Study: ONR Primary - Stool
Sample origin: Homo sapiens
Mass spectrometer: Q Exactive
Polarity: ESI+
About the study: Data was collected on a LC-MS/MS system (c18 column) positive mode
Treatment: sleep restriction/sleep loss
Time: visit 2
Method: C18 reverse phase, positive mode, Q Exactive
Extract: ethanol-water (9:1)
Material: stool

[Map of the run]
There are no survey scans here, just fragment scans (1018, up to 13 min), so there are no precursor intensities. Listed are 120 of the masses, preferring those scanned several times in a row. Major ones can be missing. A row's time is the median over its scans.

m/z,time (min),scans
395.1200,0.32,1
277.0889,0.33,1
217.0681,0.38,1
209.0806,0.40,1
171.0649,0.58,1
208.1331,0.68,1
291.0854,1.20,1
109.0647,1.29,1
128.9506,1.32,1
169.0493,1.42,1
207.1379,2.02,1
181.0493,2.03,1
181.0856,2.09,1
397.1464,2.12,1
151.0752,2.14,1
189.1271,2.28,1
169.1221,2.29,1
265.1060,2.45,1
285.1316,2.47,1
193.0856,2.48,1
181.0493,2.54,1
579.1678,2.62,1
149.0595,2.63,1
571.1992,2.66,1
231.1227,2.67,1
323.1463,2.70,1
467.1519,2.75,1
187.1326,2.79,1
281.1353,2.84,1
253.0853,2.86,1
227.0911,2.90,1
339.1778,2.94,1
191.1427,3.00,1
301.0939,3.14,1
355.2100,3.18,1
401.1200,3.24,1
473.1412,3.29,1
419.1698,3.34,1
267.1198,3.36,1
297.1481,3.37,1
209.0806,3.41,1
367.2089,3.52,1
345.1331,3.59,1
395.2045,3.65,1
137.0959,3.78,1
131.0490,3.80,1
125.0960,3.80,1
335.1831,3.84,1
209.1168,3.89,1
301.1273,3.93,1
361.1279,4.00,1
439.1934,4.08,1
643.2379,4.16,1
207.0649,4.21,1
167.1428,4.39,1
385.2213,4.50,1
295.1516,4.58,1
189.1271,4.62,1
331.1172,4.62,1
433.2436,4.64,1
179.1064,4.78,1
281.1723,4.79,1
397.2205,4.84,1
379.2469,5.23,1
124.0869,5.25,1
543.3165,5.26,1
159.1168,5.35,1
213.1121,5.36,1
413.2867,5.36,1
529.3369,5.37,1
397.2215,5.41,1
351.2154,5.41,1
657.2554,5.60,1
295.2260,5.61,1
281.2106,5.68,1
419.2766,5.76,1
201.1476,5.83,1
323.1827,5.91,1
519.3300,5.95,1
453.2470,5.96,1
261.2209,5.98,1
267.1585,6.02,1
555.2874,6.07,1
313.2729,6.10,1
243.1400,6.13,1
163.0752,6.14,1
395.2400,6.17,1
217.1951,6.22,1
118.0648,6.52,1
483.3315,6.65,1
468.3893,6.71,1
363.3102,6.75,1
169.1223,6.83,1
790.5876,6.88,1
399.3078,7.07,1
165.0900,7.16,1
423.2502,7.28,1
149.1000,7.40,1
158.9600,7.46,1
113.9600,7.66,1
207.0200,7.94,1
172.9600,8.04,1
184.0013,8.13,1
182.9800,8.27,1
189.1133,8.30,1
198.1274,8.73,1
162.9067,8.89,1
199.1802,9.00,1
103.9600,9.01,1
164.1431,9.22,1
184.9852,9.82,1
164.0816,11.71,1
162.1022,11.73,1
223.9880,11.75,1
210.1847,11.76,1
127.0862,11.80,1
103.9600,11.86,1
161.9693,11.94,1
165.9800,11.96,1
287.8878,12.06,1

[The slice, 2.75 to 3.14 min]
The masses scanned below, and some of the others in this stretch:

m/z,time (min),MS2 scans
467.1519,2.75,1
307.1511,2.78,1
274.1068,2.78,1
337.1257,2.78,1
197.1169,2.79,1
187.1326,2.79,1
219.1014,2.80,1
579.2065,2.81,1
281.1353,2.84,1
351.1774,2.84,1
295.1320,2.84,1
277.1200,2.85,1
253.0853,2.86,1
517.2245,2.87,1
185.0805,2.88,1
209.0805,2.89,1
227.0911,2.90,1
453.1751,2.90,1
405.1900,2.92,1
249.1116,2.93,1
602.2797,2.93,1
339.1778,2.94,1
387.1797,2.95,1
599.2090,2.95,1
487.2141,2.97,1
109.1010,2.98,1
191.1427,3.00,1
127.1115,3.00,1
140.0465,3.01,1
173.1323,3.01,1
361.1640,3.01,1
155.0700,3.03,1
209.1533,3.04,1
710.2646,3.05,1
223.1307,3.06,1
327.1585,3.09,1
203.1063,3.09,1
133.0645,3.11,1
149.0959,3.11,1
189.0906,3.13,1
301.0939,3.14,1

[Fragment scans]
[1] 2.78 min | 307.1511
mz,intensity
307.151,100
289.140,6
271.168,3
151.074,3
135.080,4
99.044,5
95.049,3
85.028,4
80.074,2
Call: Ion formula probably C15H24NaO5+. Confidence 0.74.
Annotated peaks: 307.151 C15H24NaO5+ precursor; 289.140 C15H22NaO4+ (H2O lost); 135.080 C9H11O+; 99.044 C5H7O2+; 95.049 C6H7O+; 85.028 C4H5O2+
Candidates for C15H24O5 [M+Na]+, with the chance of each: CC1C(=O)OC2C1CCC(C)(O)C1(O)CCC(O)C21C (12%); other (88%)

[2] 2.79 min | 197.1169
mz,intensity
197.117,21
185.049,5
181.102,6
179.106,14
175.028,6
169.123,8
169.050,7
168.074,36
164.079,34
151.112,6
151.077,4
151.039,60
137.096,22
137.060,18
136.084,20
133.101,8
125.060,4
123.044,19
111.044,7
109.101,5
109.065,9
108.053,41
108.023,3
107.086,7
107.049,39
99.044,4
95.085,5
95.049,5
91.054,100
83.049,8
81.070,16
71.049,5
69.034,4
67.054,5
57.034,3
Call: Likely formula C11H16O3 ([M+H]+, ion C11H17O3+). Confidence 0.71.
Annotated peaks: 197.117 C11H17O3+ precursor; 179.106 C11H15O2+ (H2O lost); 169.123 C10H17O2+ (CO lost); 151.112 C10H15O+ (CH2O2 lost); 137.096 C9H13O+ (C2H4O2 lost); 137.060 C8H9O2+ (C3H8O lost); 133.101 C10H13+ (CH2O2 + H2O lost); 125.060 C7H9O2+ (C4H8O lost); 123.044 C7H7O2+ (C4H10O lost); 111.044 C6H7O2+ (C5H10O lost); 109.101 C8H13+ (C3H4O3 lost); 109.065 C7H9O+ (C4H8O2 lost); 107.086 C8H11+ (C3H6O3 lost); 107.049 C7H7O+ (C4H10O2 lost); 95.085 C7H11+; 95.049 C6H7O+; 91.054 C7H7+; 83.049 C5H7O+; 81.070 C6H9+; 71.049 C4H7O+; 69.034 C4H5O+; 67.054 C5H7+
Candidates for C11H16O3 [M+H]+, with the chance of each: Loliolide, CC1(C)CC(O)CC2(C)OC(=O)C=C12 (26%); Phenol a, Cc1c(O)cc(O)cc1C(C)C(C)O (5%); 5-ethyl-1,2,3-trimethoxybenzene, CCc1cc(OC)c(OC)c(OC)c1 (5%); other (64%)

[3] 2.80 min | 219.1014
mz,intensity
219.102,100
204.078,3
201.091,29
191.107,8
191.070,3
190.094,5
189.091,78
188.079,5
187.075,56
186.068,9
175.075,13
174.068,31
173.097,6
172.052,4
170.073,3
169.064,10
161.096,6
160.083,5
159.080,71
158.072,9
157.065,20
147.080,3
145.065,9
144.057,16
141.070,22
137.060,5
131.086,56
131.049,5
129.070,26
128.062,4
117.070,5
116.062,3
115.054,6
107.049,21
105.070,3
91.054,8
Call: Composition C13H15O3+; not identified further. Confidence 1.00.
Annotated peaks: 219.102 C13H15O3+ precursor; 201.091 C13H13O2+ (H2O lost); 191.107 C12H15O2+ (CO lost); 189.091 C12H13O2+ (CH2O lost); 187.075 C12H11O2+ (CH4O lost); 186.068 C12H10O2+•; 175.075 C11H11O2+ (C2H4O lost); 174.068 C11H10O2+•; 173.097 C12H13O+ (CH2O2 lost); 169.064 C12H9O+; 161.096 C11H13O+ (C2H2O2 lost); 159.080 C11H11O+ (C2H4O2 lost); 158.072 C11H10O+•; 157.065 C11H9O+ (C2H6O2 lost); 145.065 C10H9O+ (C3H6O2 lost); 144.057 C10H8O+•; 141.070 C11H9+ (C2H6O3 lost); 137.060 C8H9O2+ (C5H6O lost); 131.086 C10H11+ (C3H4O3 lost); 131.049 C9H7O+ (C4H8O2 lost); 129.070 C10H9+ (C3H6O3 lost); 117.070 C9H9+; 115.054 C9H7+; 107.049 C7H7O+; 105.070 C8H9+; 91.054 C7H7+

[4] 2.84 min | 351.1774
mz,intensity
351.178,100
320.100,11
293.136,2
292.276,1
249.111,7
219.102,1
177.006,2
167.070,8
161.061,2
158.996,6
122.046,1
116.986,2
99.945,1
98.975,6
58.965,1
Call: Ion formula probably C17H28NaO6+. This scan alone may not settle the call.

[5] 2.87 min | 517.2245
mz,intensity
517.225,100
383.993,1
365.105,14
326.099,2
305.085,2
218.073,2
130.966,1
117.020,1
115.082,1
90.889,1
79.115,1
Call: Ion formula probably C22H38NaO12+. Confidence 0.82.
Annotated peaks: 517.225 C22H38NaO12+ precursor; 365.105 C12H22NaO11+; 218.073 C16H10O+•

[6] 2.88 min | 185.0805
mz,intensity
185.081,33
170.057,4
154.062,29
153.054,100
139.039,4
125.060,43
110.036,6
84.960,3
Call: [M+H]+, C9H12O4, COc1cc(O)cc(OC)c1OC, 3,4,5-Trimethoxyphenol [level 2]. Belongs to Phenols.
Annotated peaks: 185.081 C9H13O4+ precursor; 154.062 C8H10O3+•; 153.054 C8H9O3+ (CH4O lost); 139.039 C7H7O3+ (C2H6O lost); 125.060 C7H9O2+ (C2H4O2 lost)

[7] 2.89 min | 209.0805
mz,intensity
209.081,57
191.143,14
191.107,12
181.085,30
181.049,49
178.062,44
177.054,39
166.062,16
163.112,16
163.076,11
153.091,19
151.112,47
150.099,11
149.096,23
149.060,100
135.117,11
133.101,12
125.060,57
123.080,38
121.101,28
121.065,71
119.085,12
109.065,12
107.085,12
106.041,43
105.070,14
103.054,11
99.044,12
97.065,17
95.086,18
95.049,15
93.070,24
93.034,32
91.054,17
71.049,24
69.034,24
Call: Composition C11H13O4+; not identified further. Confidence 1.00.
Annotated peaks: 209.081 C11H13O4+ precursor; 181.085 C10H13O3+ (CO lost); 181.049 C9H9O4+ (C2H4 lost); 178.062 C10H10O3+•; 177.054 C10H9O3+ (CH4O lost); 166.062 C9H10O3+•; 163.076 C10H11O2+ (CH2O2 lost); 153.091 C9H13O2+ (C2O2 lost); 149.060 C9H9O2+ (C2H4O2 lost); 125.060 C7H9O2+ (C4H4O2 lost); 123.080 C8H11O+ (C3H2O3 lost); 121.101 C9H13+ (C2O4 lost); 121.065 C8H9O+ (C3H4O3 lost); 119.085 C9H11+ (C2H2O4 lost); 109.065 C7H9O+; 107.085 C8H11+; 106.041 C7H6O+•; 105.070 C8H9+; 103.054 C8H7+; 99.044 C5H7O2+; 97.065 C6H9O+; 95.086 C7H11+; 95.049 C6H7O+; 93.070 C7H9+; 93.034 C6H5O+; 91.054 C7H7+; 71.049 C4H7O+; 69.034 C4H5O+

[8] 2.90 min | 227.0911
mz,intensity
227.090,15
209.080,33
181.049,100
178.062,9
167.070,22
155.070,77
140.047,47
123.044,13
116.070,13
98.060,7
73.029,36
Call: Composition C11H15O5+; not identified further. Confidence 1.00. Likely class: Organooxygen compounds.
Annotated peaks: 227.090 C11H15O5+ precursor; 209.080 C11H13O4+ (H2O lost); 181.049 C9H9O4+ (C2H6O lost); 167.070 C9H11O3+ (C2H4O2 lost); 155.070 C8H11O3+ (C3H4O2 lost); 140.047 C7H8O3+•; 123.044 C7H7O2+; 73.029 C3H5O2+

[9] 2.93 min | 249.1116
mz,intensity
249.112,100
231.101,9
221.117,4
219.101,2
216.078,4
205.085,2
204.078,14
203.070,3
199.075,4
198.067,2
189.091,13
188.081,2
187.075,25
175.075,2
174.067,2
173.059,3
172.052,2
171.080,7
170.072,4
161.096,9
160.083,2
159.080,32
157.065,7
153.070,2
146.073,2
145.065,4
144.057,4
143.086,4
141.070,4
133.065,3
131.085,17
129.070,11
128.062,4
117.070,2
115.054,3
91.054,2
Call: Composition C14H17O4+; not identified further. Confidence 1.00.
Annotated peaks: 249.112 C14H17O4+ precursor; 231.101 C14H15O3+ (H2O lost); 221.117 C13H17O3+ (CO lost); 219.101 C13H15O3+ (CH2O lost); 216.078 C13H12O3+•; 204.078 C12H12O3+•; 203.070 C12H11O3+ (C2H6O lost); 199.075 C13H11O2+; 189.091 C12H13O2+ (C2H4O2 lost); 187.075 C12H11O2+ (C2H6O2 lost); 175.075 C11H11O2+ (C3H6O2 lost); 173.059 C11H9O2+ (C3H8O2 lost); 171.080 C12H11O+ (C2H6O3 lost); 170.072 C12H10O+•; 161.096 C11H13O+ (C3H4O3 lost); 159.080 C11H11O+ (C3H6O3 lost); 157.065 C11H9O+ (C3H8O3 lost); 153.070 C12H9+; 145.065 C10H9O+; 144.057 C10H8O+•; 143.086 C11H11+; 141.070 C11H9+; 133.065 C9H9O+; 131.085 C10H11+; 129.070 C10H9+; 128.062 C10H8+•; 117.070 C9H9+; 115.054 C9H7+; 91.054 C7H7+

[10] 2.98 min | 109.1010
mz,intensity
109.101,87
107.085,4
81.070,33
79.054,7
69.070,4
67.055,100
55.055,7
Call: Composition C8H13+; not identified further. Confidence 1.00.
Annotated peaks: 109.101 C8H13+ precursor; 81.070 C6H9+ (C2H4 lost); 79.054 C6H7+ (C2H6 lost); 67.055 C5H7+ (C3H6 lost); 55.055 C4H7+ (C4H6 lost)

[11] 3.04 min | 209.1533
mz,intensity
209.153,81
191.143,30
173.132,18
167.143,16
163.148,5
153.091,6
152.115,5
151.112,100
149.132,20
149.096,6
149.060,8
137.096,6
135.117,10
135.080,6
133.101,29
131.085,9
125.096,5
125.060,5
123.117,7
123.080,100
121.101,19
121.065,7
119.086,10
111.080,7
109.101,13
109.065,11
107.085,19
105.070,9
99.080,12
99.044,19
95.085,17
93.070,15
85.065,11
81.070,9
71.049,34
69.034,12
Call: Likely formula C13H20O2 ([M+H]+, ion C13H21O2+). Confidence 0.80.
Annotated peaks: 209.153 C13H21O2+ precursor; 191.143 C13H19O+ (H2O lost); 173.132 C13H17+ (2 H2O lost); 167.143 C11H19O+ (C2H2O lost); 163.148 C12H19+ (CH2O2 lost); 153.091 C9H13O2+ (C4H8 lost); 151.112 C10H15O+ (C3H6O lost); 149.132 C11H17+ (C2H4O2 lost); 149.096 C10H13O+ (C3H8O lost); 137.096 C9H13O+ (C4H8O lost); 135.117 C10H15+ (C3H6O2 lost); 135.080 C9H11O+ (C4H10O lost); 133.101 C10H13+ (C3H8O2 lost); 131.085 C10H11+; 125.096 C8H13O+ (C5H8O lost); 125.060 C7H9O2+ (C6H12 lost); 123.117 C9H15+ (C4H6O2 lost); 123.080 C8H11O+ (C5H10O lost); 121.101 C9H13+ (C4H8O2 lost); 121.065 C8H9O+ (C5H12O lost); 119.086 C9H11+ (C4H10O2 lost); 111.080 C7H11O+ (C6H10O lost); 109.101 C8H13+; 109.065 C7H9O+; 107.085 C8H11+; 105.070 C8H9+; 99.080 C6H11O+; 99.044 C5H7O2+; 95.085 C7H11+; 93.070 C7H9+; 85.065 C5H9O+; 81.070 C6H9+; 71.049 C4H7O+; 69.034 C4H5O+
Candidates for C13H20O2 [M+H]+, with the chance of each: CC(=O)C=CC12OC1(C)CCCC2(C)C (22%); 3,5,5-trimethyl-4-(3-oxobutyl)cyclohex-2-en-1-one, CC(=O)CCC1C(C)=CC(=O)CC1(C)C (9%); other (69%)

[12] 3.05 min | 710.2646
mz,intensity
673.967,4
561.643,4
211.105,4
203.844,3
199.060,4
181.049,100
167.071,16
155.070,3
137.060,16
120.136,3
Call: Likely formula C33H40O16 ([M+NH4]+, ion C33H44NO16+). Confidence 0.96. Likely class: Tannins.
Annotated peaks: 199.060 C9H11O5+; 181.049 C9H9O4+; 167.071 C9H11O3+; 137.060 C8H9O2+

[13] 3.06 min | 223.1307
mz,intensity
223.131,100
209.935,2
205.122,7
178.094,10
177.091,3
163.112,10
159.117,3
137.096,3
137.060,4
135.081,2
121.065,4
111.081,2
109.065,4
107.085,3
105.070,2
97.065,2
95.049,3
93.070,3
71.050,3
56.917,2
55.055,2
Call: By mass alone: 137.096 C9H13O+, 111.081 C7H11O+, 105.070 C8H9+, 97.065 C6H9O+, 95.049 C6H7O+, 93.070 C7H9+, 71.050 C4H7O+. No confident formula. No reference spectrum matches.

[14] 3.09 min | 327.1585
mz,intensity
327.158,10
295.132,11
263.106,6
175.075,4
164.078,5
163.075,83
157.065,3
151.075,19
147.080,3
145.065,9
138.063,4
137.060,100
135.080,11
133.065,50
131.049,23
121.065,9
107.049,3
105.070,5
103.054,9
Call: Composition C20H23O4+; not identified further. Confidence 1.00.
Annotated peaks: 327.158 C20H23O4+ precursor; 295.132 C19H19O3+ (CH4O lost); 263.106 C18H15O2+; 175.075 C11H11O2+; 163.075 C10H11O2+; 151.075 C9H11O2+; 145.065 C10H9O+; 137.060 C8H9O2+; 135.080 C9H11O+; 133.065 C9H9O+; 131.049 C9H7O+; 121.065 C8H9O+; 105.070 C8H9+; 103.054 C8H7+

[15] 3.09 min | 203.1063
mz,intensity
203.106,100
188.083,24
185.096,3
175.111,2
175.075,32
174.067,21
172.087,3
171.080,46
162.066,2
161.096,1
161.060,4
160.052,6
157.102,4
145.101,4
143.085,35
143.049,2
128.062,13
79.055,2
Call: Composition C13H15O2+; not identified further. Confidence 1.00.
Annotated peaks: 203.106 C13H15O2+ precursor; 188.083 C12H12O2+•; 185.096 C13H13O+ (H2O lost); 175.075 C11H11O2+ (C2H4 lost); 174.067 C11H10O2+•; 171.080 C12H11O+ (CH4O lost); 161.060 C10H9O2+ (C3H6 lost); 160.052 C10H8O2+•; 157.102 C12H13+ (CH2O2 lost); 145.101 C11H13+ (C2H2O2 lost); 143.085 C11H11+ (C2H4O2 lost); 128.062 C10H8+•

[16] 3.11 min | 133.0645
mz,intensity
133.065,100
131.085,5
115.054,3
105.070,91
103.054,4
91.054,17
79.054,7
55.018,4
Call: Composition C9H9O+; not identified further. Confidence 1.00.
Annotated peaks: 133.065 C9H9O+ precursor; 105.070 C8H9+ (CO lost); 103.054 C8H7+ (CH2O lost); 91.054 C7H7+ (C2H2O lost); 79.054 C6H7+ (C3H2O lost); 55.018 C3H3O+ (C6H6 lost)

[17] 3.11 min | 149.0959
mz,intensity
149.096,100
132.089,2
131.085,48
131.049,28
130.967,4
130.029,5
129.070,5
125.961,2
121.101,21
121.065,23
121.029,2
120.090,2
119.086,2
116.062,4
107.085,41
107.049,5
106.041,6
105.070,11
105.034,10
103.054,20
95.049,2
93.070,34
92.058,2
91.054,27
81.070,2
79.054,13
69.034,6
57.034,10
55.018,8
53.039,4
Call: Composition C10H13O+; not identified further. Confidence 1.00.
Annotated peaks: 149.096 C10H13O+ precursor; 131.085 C10H11+ (H2O lost); 121.101 C9H13+ (CO lost); 121.065 C8H9O+ (C2H4 lost); 107.085 C8H11+ (C2H2O lost); 107.049 C7H7O+ (C3H6 lost); 106.041 C7H6O+•; 105.070 C8H9+ (C2H4O lost); 105.034 C7H5O+ (C3H8 lost); 103.054 C8H7+ (C2H6O lost); 93.070 C7H9+ (C3H4O lost); 91.054 C7H7+ (C3H6O lost); 79.054 C6H7+ (C4H6O lost); 69.034 C4H5O+ (C6H8 lost); 57.034 C3H5O+ (C7H8 lost); 55.018 C3H3O+ (C7H10 lost); 53.039 C4H5+ (C6H8O lost)

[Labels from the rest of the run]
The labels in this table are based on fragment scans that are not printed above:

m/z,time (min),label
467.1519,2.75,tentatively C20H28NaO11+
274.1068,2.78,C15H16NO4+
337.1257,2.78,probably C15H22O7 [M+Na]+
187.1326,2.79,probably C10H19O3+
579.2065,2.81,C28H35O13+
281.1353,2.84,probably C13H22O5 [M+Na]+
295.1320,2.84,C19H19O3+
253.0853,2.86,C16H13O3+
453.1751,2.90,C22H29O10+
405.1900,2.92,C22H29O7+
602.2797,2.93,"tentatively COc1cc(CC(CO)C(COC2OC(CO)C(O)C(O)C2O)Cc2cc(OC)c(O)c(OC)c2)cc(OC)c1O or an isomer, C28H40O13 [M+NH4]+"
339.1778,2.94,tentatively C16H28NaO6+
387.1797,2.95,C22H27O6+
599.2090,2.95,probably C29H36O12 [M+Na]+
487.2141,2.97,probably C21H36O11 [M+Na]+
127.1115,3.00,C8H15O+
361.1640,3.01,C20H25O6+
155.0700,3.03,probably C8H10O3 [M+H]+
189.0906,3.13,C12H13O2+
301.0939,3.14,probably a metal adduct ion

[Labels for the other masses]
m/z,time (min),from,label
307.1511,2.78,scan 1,tentatively C15H24NaO5+
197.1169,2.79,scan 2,probably C11H16O3 [M+H]+
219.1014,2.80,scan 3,C13H15O3+
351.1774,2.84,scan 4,tentatively C17H28NaO6+
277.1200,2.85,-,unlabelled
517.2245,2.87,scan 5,tentatively C22H38NaO12+
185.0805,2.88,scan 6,"putatively 3,4,5-Trimethoxyphenol, C9H12O4 [M+H]+"
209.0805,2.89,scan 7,C11H13O4+
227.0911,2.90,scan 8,C11H15O5+
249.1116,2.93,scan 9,C14H17O4+
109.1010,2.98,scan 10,C8H13+
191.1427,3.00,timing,probably [M+H-H2O]+ of the molecule that gives 209.1533 (C13H20O2)
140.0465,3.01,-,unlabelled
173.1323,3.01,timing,probably [M+H-2H2O]+ of the molecule that gives 209.1533 (C13H20O2)
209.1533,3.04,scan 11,probably C13H20O2 [M+H]+
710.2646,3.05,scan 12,probably C33H40O16 [M+NH4]+
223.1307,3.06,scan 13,unlabelled
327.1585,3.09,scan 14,C20H23O4+
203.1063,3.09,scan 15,C13H15O2+
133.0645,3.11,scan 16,C9H9O+
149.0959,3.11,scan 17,C10H13O+

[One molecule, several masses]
- At 3.04 min, 3 masses probably come from one molecule, C13H20O2: 209.1533 [M+H]+, 191.1427 [M+H-H2O]+ and 173.1323 [M+H-2H2O]+.